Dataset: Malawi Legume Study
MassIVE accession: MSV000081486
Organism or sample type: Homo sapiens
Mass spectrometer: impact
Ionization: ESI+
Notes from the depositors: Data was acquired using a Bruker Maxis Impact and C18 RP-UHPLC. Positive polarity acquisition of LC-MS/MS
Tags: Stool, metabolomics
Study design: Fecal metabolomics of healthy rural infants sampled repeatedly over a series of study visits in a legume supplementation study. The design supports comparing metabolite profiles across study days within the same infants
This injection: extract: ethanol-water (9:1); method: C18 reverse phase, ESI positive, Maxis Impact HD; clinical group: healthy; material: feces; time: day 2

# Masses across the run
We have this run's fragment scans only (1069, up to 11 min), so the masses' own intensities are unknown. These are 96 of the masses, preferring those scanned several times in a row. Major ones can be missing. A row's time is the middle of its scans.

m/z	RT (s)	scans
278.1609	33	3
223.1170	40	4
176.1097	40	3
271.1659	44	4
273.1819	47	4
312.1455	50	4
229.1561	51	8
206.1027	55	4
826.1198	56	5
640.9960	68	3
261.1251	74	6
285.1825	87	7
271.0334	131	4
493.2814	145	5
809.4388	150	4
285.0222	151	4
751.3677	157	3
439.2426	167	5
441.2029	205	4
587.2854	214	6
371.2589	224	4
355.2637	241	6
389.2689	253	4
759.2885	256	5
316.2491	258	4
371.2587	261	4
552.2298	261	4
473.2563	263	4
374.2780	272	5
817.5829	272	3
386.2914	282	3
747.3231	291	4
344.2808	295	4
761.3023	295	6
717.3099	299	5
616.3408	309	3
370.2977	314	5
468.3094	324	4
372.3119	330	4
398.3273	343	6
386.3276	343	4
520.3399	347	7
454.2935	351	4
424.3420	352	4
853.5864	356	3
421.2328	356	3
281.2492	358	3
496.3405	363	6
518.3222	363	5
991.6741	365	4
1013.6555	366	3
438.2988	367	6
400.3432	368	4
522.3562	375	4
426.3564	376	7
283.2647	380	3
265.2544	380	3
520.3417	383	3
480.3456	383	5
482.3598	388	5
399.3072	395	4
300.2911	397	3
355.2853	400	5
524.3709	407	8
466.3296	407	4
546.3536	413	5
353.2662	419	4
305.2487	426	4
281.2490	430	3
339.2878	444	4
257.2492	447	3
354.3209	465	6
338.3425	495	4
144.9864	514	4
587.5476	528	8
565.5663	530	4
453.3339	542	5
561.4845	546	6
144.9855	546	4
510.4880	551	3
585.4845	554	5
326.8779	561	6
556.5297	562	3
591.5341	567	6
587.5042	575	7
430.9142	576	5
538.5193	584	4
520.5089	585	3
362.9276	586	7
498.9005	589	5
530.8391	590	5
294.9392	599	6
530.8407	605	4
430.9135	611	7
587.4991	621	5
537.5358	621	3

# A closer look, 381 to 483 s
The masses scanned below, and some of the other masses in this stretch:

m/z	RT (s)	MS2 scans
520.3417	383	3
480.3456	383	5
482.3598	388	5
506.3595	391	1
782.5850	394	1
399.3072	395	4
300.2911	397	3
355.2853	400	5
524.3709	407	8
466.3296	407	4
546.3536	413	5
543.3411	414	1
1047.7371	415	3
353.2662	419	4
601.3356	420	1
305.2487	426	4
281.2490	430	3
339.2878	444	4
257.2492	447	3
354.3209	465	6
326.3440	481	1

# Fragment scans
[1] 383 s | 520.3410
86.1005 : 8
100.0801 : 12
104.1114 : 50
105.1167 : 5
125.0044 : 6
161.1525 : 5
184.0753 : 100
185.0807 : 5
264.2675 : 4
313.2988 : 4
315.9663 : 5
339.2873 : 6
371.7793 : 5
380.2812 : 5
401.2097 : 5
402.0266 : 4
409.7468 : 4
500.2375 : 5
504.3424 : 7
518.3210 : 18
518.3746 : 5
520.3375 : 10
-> A weak lead: LPC 18:2, C26H50NO7P, [M+H]+.
Annotated peaks: m/z 161.1525 C9H21O2+ | m/z 184.0753 C12H10NO+ | m/z 264.2675 C18H34N+ | m/z 339.2873 C21H39O3+ | m/z 380.2812 C22H38NO4+ | m/z 520.3375 precursor

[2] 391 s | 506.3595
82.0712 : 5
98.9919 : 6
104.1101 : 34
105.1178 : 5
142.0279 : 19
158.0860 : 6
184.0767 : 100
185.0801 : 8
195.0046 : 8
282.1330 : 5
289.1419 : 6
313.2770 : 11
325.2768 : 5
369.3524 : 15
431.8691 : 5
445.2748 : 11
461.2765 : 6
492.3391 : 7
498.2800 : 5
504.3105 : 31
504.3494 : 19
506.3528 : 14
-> C26H53NO6P+; most likely C26H52NO6P as [M+H]+. No structure assigned.
Annotated peaks: m/z 184.0767 C12H10NO+ | m/z 195.0046 C5H8O6P+

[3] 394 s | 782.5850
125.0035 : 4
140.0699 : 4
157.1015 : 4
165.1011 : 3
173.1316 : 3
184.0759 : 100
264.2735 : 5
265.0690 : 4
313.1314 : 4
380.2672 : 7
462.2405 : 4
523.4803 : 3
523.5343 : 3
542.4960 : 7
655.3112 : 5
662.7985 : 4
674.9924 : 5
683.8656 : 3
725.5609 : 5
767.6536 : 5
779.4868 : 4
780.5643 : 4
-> Best ion formula, uncertain: C41H82N3NaO7P+. This ion alone may not settle the call.
Annotated peaks: m/z 157.1015 C12H13+ | m/z 184.0759 C12H10NO+ | m/z 542.4960 C36H64NO2+

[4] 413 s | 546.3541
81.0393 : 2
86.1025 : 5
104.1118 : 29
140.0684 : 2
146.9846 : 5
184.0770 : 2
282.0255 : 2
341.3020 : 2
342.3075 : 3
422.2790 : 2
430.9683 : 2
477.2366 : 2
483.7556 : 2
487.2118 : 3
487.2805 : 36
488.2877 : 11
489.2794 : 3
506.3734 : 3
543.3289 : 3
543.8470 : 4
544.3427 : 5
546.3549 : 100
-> Likely the lipid LPC 18:0 (C26H54NO7P, [M+Na]+).
Annotated peaks: m/z 140.0684 C5H11NNaO2+ | m/z 146.9846 C4H4O4P+ | m/z 184.0770 C12H10NO+ | m/z 487.2805 C23H45NaO7P+ (loss of C3H9N) | m/z 546.3549 precursor

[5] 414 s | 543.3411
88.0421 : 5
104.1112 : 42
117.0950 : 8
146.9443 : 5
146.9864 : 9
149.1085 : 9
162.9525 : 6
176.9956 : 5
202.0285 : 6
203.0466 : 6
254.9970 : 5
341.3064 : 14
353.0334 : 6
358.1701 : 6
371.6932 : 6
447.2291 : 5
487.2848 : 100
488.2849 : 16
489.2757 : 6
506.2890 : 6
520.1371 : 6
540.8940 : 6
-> Best ion formula, uncertain: C24H52N2O9P+. This ion alone may not settle the call. Much of the strong signal is not assigned to this ion.

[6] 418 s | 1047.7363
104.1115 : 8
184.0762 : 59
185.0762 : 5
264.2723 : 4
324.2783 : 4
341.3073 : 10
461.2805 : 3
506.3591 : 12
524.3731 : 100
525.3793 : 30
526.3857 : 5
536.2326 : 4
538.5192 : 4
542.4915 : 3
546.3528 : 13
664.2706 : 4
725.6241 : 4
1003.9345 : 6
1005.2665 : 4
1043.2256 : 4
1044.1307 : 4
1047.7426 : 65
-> Elutes with scan 4, and together they fit one molecule, C26H54NO7P, as [M+Na]+ there and [2M+H]+ here. That would make the ion C52H109N2O14P2+.

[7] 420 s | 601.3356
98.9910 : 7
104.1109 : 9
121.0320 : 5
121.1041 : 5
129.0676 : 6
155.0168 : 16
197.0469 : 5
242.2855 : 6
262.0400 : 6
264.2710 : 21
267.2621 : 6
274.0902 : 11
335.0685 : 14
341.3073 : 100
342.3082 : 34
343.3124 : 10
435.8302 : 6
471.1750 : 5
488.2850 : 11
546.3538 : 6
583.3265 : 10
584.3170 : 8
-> A weak lead: LPI 18:0, C27H53O12P, [M+H]+. This scan alone may not settle the call.
Annotated peaks: m/z 341.3073 C21H41O3+ | m/z 583.3265 C27H52O11P+ (loss of H2O)

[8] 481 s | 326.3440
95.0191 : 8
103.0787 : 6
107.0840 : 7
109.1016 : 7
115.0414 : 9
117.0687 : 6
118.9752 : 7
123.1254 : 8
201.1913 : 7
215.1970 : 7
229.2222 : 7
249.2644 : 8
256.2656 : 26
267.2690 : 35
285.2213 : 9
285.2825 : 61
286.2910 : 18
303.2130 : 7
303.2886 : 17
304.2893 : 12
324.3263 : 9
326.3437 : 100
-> Best ion formula, uncertain: C21H44NO+. This scan alone may not settle the call.

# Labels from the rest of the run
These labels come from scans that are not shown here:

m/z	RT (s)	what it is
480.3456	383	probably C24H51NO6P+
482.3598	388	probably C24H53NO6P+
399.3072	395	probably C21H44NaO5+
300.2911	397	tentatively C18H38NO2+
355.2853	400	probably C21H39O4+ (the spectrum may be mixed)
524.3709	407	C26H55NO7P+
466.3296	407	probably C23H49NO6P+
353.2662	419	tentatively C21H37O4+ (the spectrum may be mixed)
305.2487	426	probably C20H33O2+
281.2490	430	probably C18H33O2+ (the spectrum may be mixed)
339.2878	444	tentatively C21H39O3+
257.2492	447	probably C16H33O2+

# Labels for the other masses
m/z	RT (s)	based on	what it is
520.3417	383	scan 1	tentatively LPC 18:2, C26H50NO7P [M+H]+
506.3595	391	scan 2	probably C26H52NO6P [M+H]+
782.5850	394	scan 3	tentatively C41H82N3NaO7P+
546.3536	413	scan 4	likely LPC 18:0, C26H54NO7P [M+Na]+
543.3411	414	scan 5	tentatively C24H52N2O9P+ (the spectrum may be mixed)
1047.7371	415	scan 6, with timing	probably [2M+H]+ of the molecule that gives 546.3536 (likely LPC 18:0)
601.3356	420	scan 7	tentatively LPI 18:0, C27H53O12P [M+H]+
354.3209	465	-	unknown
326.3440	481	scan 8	tentatively C21H44NO+

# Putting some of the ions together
- At 413 s, 2 masses probably come from one molecule, likely LPC 18:0 (C26H54NO7P): 546.3536 [M+Na]+ and 1047.7371 [2M+H]+.